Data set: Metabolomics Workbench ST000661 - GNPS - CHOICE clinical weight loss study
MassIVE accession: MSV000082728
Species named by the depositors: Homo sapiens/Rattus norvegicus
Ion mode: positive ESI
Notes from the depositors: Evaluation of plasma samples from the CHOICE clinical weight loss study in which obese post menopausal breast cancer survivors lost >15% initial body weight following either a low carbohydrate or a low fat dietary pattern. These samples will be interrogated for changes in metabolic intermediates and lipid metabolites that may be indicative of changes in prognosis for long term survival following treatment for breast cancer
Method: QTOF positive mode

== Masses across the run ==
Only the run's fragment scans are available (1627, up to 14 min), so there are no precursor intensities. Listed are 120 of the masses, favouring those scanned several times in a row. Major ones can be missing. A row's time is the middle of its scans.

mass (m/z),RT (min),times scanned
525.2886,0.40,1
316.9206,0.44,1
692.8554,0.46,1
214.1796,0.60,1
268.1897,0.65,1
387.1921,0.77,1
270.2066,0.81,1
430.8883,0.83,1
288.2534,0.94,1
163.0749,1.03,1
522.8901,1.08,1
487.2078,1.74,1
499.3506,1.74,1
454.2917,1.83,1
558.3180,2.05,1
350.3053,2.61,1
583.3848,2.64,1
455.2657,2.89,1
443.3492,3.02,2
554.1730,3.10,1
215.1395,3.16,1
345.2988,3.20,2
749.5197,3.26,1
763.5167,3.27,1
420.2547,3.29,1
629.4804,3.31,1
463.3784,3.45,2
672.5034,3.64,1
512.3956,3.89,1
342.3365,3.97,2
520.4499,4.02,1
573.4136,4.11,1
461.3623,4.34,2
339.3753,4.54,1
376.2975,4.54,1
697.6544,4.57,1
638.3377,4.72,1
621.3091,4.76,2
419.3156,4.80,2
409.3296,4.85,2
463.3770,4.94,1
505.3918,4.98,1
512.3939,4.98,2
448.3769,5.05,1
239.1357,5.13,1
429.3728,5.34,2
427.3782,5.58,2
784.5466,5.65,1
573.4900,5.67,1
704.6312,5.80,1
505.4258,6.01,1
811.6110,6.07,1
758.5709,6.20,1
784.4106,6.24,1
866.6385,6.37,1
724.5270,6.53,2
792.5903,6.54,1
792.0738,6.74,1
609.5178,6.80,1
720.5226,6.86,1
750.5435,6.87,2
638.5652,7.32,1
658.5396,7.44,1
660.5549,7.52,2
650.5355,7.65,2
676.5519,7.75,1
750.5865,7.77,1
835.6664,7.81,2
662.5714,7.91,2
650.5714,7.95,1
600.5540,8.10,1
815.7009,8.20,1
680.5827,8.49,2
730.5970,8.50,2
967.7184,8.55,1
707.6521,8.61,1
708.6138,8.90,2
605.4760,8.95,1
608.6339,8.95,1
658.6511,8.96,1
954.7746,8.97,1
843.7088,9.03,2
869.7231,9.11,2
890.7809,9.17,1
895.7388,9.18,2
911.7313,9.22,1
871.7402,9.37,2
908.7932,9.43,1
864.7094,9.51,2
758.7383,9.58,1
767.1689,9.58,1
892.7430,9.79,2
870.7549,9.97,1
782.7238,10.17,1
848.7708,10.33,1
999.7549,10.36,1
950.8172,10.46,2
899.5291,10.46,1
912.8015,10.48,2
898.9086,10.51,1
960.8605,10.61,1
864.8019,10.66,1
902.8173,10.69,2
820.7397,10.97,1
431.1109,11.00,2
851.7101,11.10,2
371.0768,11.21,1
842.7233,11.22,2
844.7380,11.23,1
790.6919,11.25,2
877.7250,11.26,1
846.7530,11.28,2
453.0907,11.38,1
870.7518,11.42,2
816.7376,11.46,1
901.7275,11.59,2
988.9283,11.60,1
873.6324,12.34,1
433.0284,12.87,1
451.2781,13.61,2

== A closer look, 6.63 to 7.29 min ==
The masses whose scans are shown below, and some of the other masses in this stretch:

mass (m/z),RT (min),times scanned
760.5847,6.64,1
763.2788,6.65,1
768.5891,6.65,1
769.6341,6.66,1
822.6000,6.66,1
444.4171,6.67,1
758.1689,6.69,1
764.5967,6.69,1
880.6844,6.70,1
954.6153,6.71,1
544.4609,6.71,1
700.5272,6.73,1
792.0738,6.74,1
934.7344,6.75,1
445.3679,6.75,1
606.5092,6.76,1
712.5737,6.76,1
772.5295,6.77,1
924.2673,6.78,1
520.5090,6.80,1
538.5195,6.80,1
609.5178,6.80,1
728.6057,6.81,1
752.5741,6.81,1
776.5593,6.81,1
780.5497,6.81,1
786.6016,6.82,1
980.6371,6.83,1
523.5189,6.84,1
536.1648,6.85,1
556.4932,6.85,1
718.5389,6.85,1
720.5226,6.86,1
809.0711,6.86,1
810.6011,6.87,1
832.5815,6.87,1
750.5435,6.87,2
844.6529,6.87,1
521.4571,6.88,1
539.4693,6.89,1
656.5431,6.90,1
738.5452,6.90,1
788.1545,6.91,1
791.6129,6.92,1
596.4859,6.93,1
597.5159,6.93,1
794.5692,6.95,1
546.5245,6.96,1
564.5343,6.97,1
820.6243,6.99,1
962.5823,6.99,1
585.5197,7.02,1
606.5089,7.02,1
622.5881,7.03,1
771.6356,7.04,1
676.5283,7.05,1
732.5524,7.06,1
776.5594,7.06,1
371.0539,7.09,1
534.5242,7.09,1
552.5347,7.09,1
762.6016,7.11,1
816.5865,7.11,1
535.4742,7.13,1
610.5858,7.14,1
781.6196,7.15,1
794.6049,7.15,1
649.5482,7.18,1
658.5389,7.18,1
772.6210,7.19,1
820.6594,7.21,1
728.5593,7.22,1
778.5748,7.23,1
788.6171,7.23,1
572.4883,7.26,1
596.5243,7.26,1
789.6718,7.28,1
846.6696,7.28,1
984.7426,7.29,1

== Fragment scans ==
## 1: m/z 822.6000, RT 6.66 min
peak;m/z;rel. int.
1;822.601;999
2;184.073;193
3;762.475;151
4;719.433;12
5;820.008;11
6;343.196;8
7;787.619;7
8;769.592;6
Formula only (level 4): ion C47H85NO8P+; adduct uncertain.
Peak formulas, by exact mass:
  184.073 = C5H15NO4P+
  822.601 = precursor

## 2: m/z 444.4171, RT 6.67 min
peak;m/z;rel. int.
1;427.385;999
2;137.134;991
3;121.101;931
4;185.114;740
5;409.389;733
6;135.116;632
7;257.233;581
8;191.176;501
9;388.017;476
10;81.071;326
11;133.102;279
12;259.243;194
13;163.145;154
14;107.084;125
Ion formula probably C30H54NO+. A better scan would help confirm this.

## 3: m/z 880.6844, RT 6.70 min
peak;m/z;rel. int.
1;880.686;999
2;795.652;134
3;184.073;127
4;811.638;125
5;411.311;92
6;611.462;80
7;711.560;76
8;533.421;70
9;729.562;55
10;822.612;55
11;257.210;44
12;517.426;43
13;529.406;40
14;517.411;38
Precursor ion composition C51H95NO8P+; no structure assigned.
Peak formulas, by exact mass:
  184.073 = C5H15NO4P+
  257.210 = C15H29O3+
  411.311 = C24H43O5+
  517.426 = C33H57O4+
  533.421 = C33H57O5+
  611.462 = C32H68O8P+
  711.560 = C41H78NO6P+•
  822.612 = C48H87O8P+•
  880.686 = precursor

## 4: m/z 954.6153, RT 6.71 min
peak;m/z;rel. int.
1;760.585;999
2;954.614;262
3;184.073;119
Ion formula probably C53H90NNaO10P+. Another ion of the same compound would help confirm this.

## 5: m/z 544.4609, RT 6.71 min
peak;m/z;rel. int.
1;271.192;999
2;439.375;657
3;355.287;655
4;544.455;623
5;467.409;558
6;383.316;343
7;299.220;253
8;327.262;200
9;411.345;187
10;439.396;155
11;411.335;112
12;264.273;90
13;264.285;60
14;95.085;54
C31H62NO6+; most likely C31H58O6 as [M+NH4]+. No structure assigned. Class: Glycerolipids.
Peak formulas, by exact mass:
  95.085 = C7H11+
  271.192 = C15H27O4+
  355.287 = C21H39O4+ (C10H23NO2 lost)
  383.316 = C23H43O4+ (C8H19NO2 lost)
  411.345 = C25H47O4+ (C6H15NO2 lost)
  467.409 = C29H55O4+ (C2H7NO2 lost)
  544.455 = precursor

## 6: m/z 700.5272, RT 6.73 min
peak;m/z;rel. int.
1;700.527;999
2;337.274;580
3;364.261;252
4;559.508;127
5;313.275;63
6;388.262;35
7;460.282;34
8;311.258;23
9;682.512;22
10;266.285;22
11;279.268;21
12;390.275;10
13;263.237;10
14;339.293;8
A weak lead: PE O-34:3, C39H74NO7P, [M+H]+.
Peak formulas, by exact mass:
  313.275 = C19H37O3+
  337.274 = C21H37O3+
  364.261 = C18H39NO4P+
  388.262 = C20H39NO4P+
  460.282 = C23H43NO6P+
  559.508 = C37H67O3+ (C2H8NO4P lost)
  700.527 = precursor

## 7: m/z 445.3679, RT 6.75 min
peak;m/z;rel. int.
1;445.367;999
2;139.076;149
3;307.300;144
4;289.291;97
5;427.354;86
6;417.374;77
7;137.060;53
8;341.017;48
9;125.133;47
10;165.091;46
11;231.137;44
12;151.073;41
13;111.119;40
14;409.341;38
Ion formula C29H49O3+; adduct and structure open.
Peak formulas, by exact mass:
  125.133 = C9H17+
  137.060 = C8H9O2+
  139.076 = C8H11O2+
  165.091 = C10H13O2+
  231.137 = C15H19O2+
  289.291 = C21H37+ (C8H12O3 lost)
  307.300 = C21H39O+ (C8H10O2 lost)
  417.374 = C28H49O2+ (CO lost)
  445.367 = precursor

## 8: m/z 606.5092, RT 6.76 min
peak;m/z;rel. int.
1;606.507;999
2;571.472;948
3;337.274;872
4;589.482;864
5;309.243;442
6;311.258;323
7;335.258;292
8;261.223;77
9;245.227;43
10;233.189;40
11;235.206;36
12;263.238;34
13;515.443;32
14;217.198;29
[M+NH4]+ of DG 34:4, C37H64O5 (rule-based lipid annotation). Only the total of carbons and double bonds is known.
Peak formulas, by exact mass:
  233.189 = C16H25O+
  245.227 = C18H29+
  261.223 = C18H29O+
  309.243 = C19H33O3+
  311.258 = C19H35O3+
  335.258 = C21H35O3+
  337.274 = C21H37O3+
  571.472 = C37H63O4+ (H2O + NH3 lost)
  589.482 = C37H65O5+ (NH3 lost)
  606.507 = precursor

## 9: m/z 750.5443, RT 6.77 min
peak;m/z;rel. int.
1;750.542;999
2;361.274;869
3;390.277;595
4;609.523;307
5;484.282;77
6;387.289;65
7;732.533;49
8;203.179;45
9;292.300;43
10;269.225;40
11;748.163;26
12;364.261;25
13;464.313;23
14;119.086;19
C43H77NO7P+; most likely C43H76NO7P as [M+H]+. No structure assigned. Class: Glycerophospholipids.
Peak formulas, by exact mass:
  203.179 = C15H23+
  269.225 = C20H29+
  292.300 = C20H38N+
  361.274 = C23H37O3+
  387.289 = C25H39O3+
  390.277 = C20H41NO4P+
  484.282 = C25H43NO6P+
  732.533 = C43H75NO6P+ (H2O lost)
  750.542 = precursor

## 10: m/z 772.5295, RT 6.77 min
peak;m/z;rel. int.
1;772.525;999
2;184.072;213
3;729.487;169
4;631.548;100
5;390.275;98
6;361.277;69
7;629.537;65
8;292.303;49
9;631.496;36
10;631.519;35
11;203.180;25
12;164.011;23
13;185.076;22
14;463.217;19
Ion formula C43H76NNaO7P+; adduct and structure open. Class: Glycerophospholipids. Another ion of the same compound would help confirm this.
Peak formulas, by exact mass:
  203.180 = C15H23+
  729.487 = C41H71NaO7P+ (C2H5N lost)
  772.525 = precursor

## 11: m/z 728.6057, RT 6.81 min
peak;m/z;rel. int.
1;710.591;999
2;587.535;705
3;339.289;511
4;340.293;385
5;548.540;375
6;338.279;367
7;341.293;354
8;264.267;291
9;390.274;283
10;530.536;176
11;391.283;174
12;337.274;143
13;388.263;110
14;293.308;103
Likely the lipid HexCer 36:1;O2 (C42H81NO8, [M+H]+).
Peak formulas, by exact mass:
  264.267 = C18H34N+
  337.274 = C21H37O3+
  339.289 = C21H39O3+
  391.283 = C24H39O4+
  548.540 = C36H70NO2+ (C6H12O6 lost)
  710.591 = C42H80NO7+ (H2O lost)

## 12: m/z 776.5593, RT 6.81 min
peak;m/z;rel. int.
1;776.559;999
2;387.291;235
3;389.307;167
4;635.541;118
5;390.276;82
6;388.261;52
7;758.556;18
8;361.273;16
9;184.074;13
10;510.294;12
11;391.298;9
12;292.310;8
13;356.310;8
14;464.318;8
Ion formula C45H79NO7P+; adduct and structure open. Class: Glycerophospholipids.
Peak formulas, by exact mass:
  184.074 = C5H15NO4P+
  361.273 = C23H37O3+
  387.291 = C25H39O3+
  388.261 = C20H39NO4P+
  389.307 = C25H41O3+
  390.276 = C20H41NO4P+
  635.541 = C43H71O3+ (C2H8NO4P lost)
  776.559 = precursor

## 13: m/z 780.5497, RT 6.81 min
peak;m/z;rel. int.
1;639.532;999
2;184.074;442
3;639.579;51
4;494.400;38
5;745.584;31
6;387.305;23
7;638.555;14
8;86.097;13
Ion formula C44H79NO8P+; adduct and structure open.

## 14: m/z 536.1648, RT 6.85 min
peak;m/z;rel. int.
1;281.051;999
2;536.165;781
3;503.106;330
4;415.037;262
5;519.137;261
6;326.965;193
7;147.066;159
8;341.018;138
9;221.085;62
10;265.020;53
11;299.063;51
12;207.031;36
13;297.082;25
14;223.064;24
Likely siloxane background ion.

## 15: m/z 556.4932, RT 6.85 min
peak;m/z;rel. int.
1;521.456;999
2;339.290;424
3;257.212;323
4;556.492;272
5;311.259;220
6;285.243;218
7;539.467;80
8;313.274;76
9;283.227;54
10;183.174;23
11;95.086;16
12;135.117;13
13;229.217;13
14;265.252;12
Lipid: DG 30:1 (C33H62O5, [M+NH4]+). Sum composition; the individual chains are not resolved.
Peak formulas, by exact mass:
  257.212 = C15H29O3+
  283.227 = C17H31O3+
  285.243 = C17H33O3+
  311.259 = C19H35O3+
  313.274 = C19H37O3+
  339.290 = C21H39O3+
  521.456 = C33H61O4+ (H2O + NH3 lost)
  539.467 = C33H63O5+ (NH3 lost)
  556.492 = precursor

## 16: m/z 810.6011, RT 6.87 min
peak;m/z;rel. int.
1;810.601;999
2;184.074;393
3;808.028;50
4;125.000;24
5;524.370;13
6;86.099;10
Level 3: PC 38:4 | C46H84NO8P | [M+H]+.
Peak formulas, by exact mass:
  125.000 = C2H6O4P+
  184.074 = C5H15NO4P+
  810.601 = precursor

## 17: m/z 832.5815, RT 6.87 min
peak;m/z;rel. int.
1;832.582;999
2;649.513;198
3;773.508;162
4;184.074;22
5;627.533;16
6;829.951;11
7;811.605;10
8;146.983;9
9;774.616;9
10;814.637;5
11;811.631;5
Comes out with scan 16, and the two masses fit one molecule, C46H84NO8P, as [M+H]+ there and [M+Na]+ here. The ion is then C46H84NNaO8P+.
Peak formulas, by exact mass:
  146.983 = C2H5NaO4P+
  773.508 = C43H75NaO8P+ (C3H9N lost)
  832.582 = precursor

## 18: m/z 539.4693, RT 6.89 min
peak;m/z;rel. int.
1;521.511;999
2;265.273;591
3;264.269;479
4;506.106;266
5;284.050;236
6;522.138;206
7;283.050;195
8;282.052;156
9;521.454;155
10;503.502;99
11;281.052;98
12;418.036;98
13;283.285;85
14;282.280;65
Comes out with scan 15, and the two masses fit one molecule, C33H62O5, as [M+NH4]+ there and [M+H]+ here. So this ion is probably C33H63O5+.

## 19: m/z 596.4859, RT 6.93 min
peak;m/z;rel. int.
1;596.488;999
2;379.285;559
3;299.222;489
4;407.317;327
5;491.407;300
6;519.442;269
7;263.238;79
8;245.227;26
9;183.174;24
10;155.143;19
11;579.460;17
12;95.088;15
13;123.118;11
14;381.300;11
Ion formula probably C35H66NO6+.
Peak formulas, by exact mass:
  183.174 = C12H23O+
  245.227 = C18H29+
  263.238 = C18H31O+
  299.222 = C17H31O4+
  379.285 = C23H39O4+
  407.317 = C25H43O4+ (C10H23NO2 lost)
  491.407 = C31H55O4+ (C4H11NO2 lost)
  519.442 = C33H59O4+ (C2H7NO2 lost)
  596.488 = precursor

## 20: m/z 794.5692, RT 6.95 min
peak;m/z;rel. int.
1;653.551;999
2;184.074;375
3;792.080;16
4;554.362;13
Ion formula probably C45H81NO8P+. Class: Glycerophospholipids.
Peak formulas, by exact mass:
  184.074 = C5H15NO4P+
  653.551 = C43H73O4+ (C2H8NO4P lost)

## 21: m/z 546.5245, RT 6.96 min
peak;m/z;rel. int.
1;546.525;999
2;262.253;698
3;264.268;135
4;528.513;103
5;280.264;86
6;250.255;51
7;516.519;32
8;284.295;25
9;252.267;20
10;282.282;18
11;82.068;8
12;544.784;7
Ion formula C36H68NO2+; adduct and structure open. Class: Fatty Acyls.
Peak formulas, by exact mass:
  250.255 = C17H32N+
  262.253 = C18H32N+
  264.268 = C18H34N+
  280.264 = C18H34NO+
  528.513 = C36H66NO+ (H2O lost)
  546.525 = precursor

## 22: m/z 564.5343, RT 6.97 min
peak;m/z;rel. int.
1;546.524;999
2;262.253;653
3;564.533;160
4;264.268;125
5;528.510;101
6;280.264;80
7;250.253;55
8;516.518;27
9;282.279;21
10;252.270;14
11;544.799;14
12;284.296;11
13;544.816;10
A weak lead: Cer 36:2;O2, C36H69NO3, [M+H]+.
Peak formulas, by exact mass:
  250.253 = C17H32N+
  262.253 = C18H32N+
  264.268 = C18H34N+
  280.264 = C18H34NO+
  546.524 = C36H68NO2+ (H2O lost)
  564.533 = precursor

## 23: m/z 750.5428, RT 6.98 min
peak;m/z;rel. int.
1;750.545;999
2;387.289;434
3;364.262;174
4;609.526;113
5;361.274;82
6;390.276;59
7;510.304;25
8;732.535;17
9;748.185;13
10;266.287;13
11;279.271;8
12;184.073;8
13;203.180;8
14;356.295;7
C43H77NO7P+; most likely C43H76NO7P as [M+H]+. No structure assigned. Class: Glycerophospholipids.
Peak formulas, by exact mass:
  361.274 = C23H37O3+
  387.289 = C25H39O3+
  390.276 = C20H41NO4P+
  609.526 = C41H69O3+ (C2H8NO4P lost)
  750.545 = precursor

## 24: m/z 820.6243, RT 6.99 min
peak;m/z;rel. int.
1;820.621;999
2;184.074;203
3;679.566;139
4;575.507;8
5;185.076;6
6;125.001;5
Lipid: PC O-40:6 (C48H86NO7P, [M+H]+).
Peak formulas, by exact mass:
  184.074 = C5H15NO4P+
  820.621 = precursor

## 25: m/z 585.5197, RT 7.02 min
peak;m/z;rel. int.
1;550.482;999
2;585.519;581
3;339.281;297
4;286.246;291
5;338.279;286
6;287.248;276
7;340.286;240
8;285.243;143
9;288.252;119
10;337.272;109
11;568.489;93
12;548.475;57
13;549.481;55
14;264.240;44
Neutral losses: H2O + NH3 to 550.482. Candidate ion formulas, none certain: C34H69N2O5+ 0.78. If right, neutral C34H65NO5, [M+NH4]+. If C34H69N2O5+: assigned product ions: 550.482 C34H64NO4+, 340.286 C20H38NO3+, 287.248 C19H31N2+, 285.243 C17H33O3+.

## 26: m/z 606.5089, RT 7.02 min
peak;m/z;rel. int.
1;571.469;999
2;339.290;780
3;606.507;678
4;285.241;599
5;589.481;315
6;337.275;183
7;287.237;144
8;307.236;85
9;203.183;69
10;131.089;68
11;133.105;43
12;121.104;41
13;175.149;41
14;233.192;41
Ion formula probably C37H68NO5+.
Peak formulas, by exact mass:
  175.149 = C13H19+
  285.241 = C17H33O3+
  287.237 = C20H31O+
  337.275 = C21H37O3+
  339.290 = C21H39O3+
  571.469 = C37H63O4+ (H2O + NH3 lost)
  589.481 = C37H65O5+ (NH3 lost)
  606.507 = precursor

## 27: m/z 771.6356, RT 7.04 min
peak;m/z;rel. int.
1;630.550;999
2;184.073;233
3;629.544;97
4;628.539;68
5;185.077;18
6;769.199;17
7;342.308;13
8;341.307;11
A weak lead: SM 39:2;O2, C44H87N2O6P, [M+H]+.
Peak formulas, by exact mass:
  184.073 = C5H15NO4P+

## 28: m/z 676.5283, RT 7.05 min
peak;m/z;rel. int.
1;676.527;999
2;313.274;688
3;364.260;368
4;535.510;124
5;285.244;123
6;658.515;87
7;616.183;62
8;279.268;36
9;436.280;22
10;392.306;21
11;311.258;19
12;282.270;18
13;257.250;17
A weak lead: PE O-32:1, C37H74NO7P, [M+H]+.
Peak formulas, by exact mass:
  279.268 = C19H35O+
  285.244 = C17H33O3+
  313.274 = C19H37O3+
  364.260 = C18H39NO4P+
  535.510 = C35H67O3+ (C2H8NO4P lost)
  658.515 = C37H73NO6P+ (H2O lost)
  676.527 = precursor

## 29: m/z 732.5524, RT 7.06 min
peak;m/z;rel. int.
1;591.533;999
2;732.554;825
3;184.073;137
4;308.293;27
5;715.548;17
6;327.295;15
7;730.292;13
Ion formula C40H79NO8P+; adduct and structure open. Class: Glycerophospholipids.
Peak formulas, by exact mass:
  184.073 = C5H15NO4P+
  591.533 = C38H71O4+ (C2H8NO4P lost)
  732.554 = precursor

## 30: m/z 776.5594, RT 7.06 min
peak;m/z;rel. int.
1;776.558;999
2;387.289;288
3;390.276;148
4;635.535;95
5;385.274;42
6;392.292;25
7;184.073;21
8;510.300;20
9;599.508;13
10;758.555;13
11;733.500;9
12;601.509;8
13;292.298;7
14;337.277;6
Ion formula C45H79NO7P+; adduct and structure open. Class: Glycerophospholipids.
Peak formulas, by exact mass:
  184.073 = C5H15NO4P+
  387.289 = C25H39O3+
  390.276 = C20H41NO4P+
  392.292 = C20H43NO4P+
  510.300 = C27H45NO6P+
  776.558 = precursor

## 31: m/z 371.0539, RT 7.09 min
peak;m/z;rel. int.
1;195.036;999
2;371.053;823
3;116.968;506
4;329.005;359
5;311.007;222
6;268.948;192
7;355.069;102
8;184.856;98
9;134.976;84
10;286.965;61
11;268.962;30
Likely metal adduct ion.

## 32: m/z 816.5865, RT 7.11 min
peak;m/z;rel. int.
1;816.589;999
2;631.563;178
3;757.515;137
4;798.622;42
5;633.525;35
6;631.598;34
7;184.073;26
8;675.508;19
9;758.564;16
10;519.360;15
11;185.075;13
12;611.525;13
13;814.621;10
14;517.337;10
Likely the lipid PC O-38:5 (C46H84NO7P, [M+Na]+). Another ion of the same compound would help confirm this.
Peak formulas, by exact mass:
  757.515 = C43H75NaO7P+ (C3H9N lost)
  816.589 = precursor

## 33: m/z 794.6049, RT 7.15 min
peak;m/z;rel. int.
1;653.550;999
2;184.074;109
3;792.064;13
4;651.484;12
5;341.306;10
Comes out with scan 32, and together they fit one molecule, C46H84NO7P, as [M+Na]+ there and [M+H]+ here. So this ion is probably C46H85NO7P+.
Peak formulas, by exact mass:
  184.074 = C5H15NO4P+

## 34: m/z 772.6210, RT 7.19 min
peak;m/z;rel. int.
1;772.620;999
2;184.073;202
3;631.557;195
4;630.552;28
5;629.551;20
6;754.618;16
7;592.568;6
Level 3: PC O-36:2 | C44H86NO7P | [M+H]+. Sum composition; the individual chains are not resolved.
Peak formulas, by exact mass:
  184.073 = C5H15NO4P+
  629.551 = C41H73O4+
  772.620 = precursor

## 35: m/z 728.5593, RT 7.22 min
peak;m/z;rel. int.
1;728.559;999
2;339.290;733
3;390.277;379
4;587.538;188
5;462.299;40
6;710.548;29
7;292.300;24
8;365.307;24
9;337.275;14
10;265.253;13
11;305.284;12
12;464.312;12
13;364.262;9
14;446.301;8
A weak lead: PE O-36:3, C41H78NO7P, [M+H]+.
Peak formulas, by exact mass:
  339.290 = C21H39O3+
  390.277 = C20H41NO4P+
  462.299 = C23H45NO6P+
  587.538 = C39H71O3+ (C2H8NO4P lost)
  728.559 = precursor

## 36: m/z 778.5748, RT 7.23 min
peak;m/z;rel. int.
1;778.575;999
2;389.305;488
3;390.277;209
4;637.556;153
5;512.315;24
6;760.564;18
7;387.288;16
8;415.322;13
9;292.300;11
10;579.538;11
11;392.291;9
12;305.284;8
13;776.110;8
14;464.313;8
C45H81NO7P+; most likely C45H80NO7P as [M+H]+. No structure assigned. Class: Glycerophospholipids.
Peak formulas, by exact mass:
  389.305 = C25H41O3+
  390.277 = C20H41NO4P+
  512.315 = C27H47NO6P+
  637.556 = C43H73O3+ (C2H8NO4P lost)
  778.575 = precursor

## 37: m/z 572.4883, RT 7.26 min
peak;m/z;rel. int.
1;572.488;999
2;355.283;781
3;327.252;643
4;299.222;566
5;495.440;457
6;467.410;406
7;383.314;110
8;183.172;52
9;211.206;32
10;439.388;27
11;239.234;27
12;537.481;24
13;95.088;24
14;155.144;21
C33H66NO6+; most likely C33H62O6 as [M+NH4]+. No structure assigned. Class: Glycerolipids.
Peak formulas, by exact mass:
  211.206 = C14H27O+
  299.222 = C17H31O4+
  327.252 = C19H35O4+
  355.283 = C21H39O4+
  383.314 = C23H43O4+ (C10H23NO2 lost)
  467.410 = C29H55O4+ (C4H11NO2 lost)
  495.440 = C31H59O4+ (C2H7NO2 lost)
  572.488 = precursor

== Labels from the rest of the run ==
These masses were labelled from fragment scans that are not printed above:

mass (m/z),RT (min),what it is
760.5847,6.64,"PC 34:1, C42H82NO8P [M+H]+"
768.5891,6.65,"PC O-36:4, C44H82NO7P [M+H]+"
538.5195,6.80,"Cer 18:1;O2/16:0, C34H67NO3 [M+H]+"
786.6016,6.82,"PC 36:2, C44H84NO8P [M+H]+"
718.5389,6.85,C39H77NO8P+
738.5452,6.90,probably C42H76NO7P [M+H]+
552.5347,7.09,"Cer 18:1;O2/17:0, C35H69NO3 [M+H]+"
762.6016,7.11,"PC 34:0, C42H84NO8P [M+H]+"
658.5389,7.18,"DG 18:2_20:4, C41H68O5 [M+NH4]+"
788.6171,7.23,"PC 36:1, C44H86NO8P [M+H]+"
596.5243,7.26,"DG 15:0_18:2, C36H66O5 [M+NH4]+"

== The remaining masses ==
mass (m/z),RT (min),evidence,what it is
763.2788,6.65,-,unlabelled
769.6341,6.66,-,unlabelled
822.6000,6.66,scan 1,C47H85NO8P+
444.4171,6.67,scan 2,tentatively C30H54NO+
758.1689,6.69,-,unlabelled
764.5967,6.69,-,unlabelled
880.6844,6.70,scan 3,C51H95NO8P+
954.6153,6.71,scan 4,tentatively C53H90NNaO10P+
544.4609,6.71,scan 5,probably C31H58O6 [M+NH4]+
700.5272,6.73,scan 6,"tentatively PE O-34:3, C39H74NO7P [M+H]+"
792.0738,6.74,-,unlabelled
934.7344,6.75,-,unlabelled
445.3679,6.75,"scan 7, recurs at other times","C29H49O3+ (perhaps background, or a peak's tail)"
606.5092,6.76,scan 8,"DG 34:4, C37H64O5 [M+NH4]+"
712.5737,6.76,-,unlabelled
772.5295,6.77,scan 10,probably C43H76NNaO7P+
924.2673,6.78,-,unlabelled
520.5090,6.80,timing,probably [M+H-H2O]+ of the molecule that gives 538.5195 (Cer 18:1;O2/16:0)
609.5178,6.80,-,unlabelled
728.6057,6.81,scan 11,"likely HexCer 36:1;O2, C42H81NO8 [M+H]+"
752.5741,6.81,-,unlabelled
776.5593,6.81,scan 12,C45H79NO7P+
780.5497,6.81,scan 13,probably C44H79NO8P+
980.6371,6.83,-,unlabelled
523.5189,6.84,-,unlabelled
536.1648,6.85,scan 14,probably a siloxane background ion
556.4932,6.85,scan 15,"DG 30:1, C33H62O5 [M+NH4]+"
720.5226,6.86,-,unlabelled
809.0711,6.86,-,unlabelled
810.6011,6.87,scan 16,"PC 38:4, C46H84NO8P [M+H]+"
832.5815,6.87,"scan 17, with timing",probably [M+Na]+ of the molecule that gives 810.6011 (PC 38:4)
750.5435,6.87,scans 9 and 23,probably C43H76NO7P [M+H]+
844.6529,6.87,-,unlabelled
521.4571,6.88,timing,probably [M+H-H2O]+ of the molecule that gives 556.4932 (DG 30:1)
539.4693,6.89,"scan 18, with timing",probably [M+H]+ of the molecule that gives 556.4932 (DG 30:1)
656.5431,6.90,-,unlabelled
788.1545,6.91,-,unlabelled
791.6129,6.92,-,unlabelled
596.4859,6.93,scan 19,tentatively C35H66NO6+
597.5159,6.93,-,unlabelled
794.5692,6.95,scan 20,tentatively C45H81NO8P+
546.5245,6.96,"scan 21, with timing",probably [M+H-H2O]+ of the molecule that gives 564.5343 (tentatively Cer 36:2;O2)
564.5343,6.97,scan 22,"tentatively Cer 36:2;O2, C36H69NO3 [M+H]+"
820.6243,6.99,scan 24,"PC O-40:6, C48H86NO7P [M+H]+"
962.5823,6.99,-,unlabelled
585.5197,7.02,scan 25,unlabelled
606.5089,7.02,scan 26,tentatively C37H68NO5+
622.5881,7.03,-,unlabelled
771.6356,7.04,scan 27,"tentatively SM 39:2;O2, C44H87N2O6P [M+H]+"
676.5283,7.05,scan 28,"tentatively PE O-32:1, C37H74NO7P [M+H]+"
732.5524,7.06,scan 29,C40H79NO8P+
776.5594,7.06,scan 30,C45H79NO7P+
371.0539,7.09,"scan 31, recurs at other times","probably a metal adduct ion (perhaps background, or a peak's tail)"
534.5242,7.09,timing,probably [M+H-H2O]+ of the molecule that gives 552.5347 (Cer 18:1;O2/17:0)
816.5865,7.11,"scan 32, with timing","likely PC O-38:5, C46H84NO7P [M+Na]+, though it may just be [M+2Na-H]+ of the molecule that gives 772.6210 (PC O-36:2)"
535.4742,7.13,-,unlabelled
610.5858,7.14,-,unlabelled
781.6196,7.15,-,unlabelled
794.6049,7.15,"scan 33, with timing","probably C46H84NO7P [M+H]+, though it may just be [M+Na]+ of the molecule that gives 772.6210 (PC O-36:2)"
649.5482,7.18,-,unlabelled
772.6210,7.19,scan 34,"PC O-36:2, C44H86NO7P [M+H]+"
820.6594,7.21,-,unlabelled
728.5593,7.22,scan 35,"tentatively PE O-36:3, C41H78NO7P [M+H]+"
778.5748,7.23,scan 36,probably C45H80NO7P [M+H]+
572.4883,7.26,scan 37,probably C33H62O6 [M+NH4]+
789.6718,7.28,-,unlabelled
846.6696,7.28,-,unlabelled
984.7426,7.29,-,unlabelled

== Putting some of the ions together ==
- At 6.80 min, 2 masses probably come from one molecule, Cer 18:1;O2/16:0 (C34H67NO3): 538.5195 [M+H]+ and 520.5090 [M+H-H2O]+.
- At 6.85 min, 3 masses probably come from one molecule, DG 30:1 (C33H62O5): 556.4932 [M+NH4]+, 539.4693 [M+H]+ and 521.4571 [M+H-H2O]+.
- At 6.87 min, 2 masses probably come from one molecule, PC 38:4 (C46H84NO8P): 810.6011 [M+H]+ and 832.5815 [M+Na]+.
- At 6.97 min, 2 masses probably come from one molecule, tentatively Cer 36:2;O2 (C36H69NO3): 564.5343 [M+H]+ and 546.5245 [M+H-H2O]+.
- At 7.09 min, 2 masses probably come from one molecule, Cer 18:1;O2/17:0 (C35H69NO3): 552.5347 [M+H]+ and 534.5242 [M+H-H2O]+.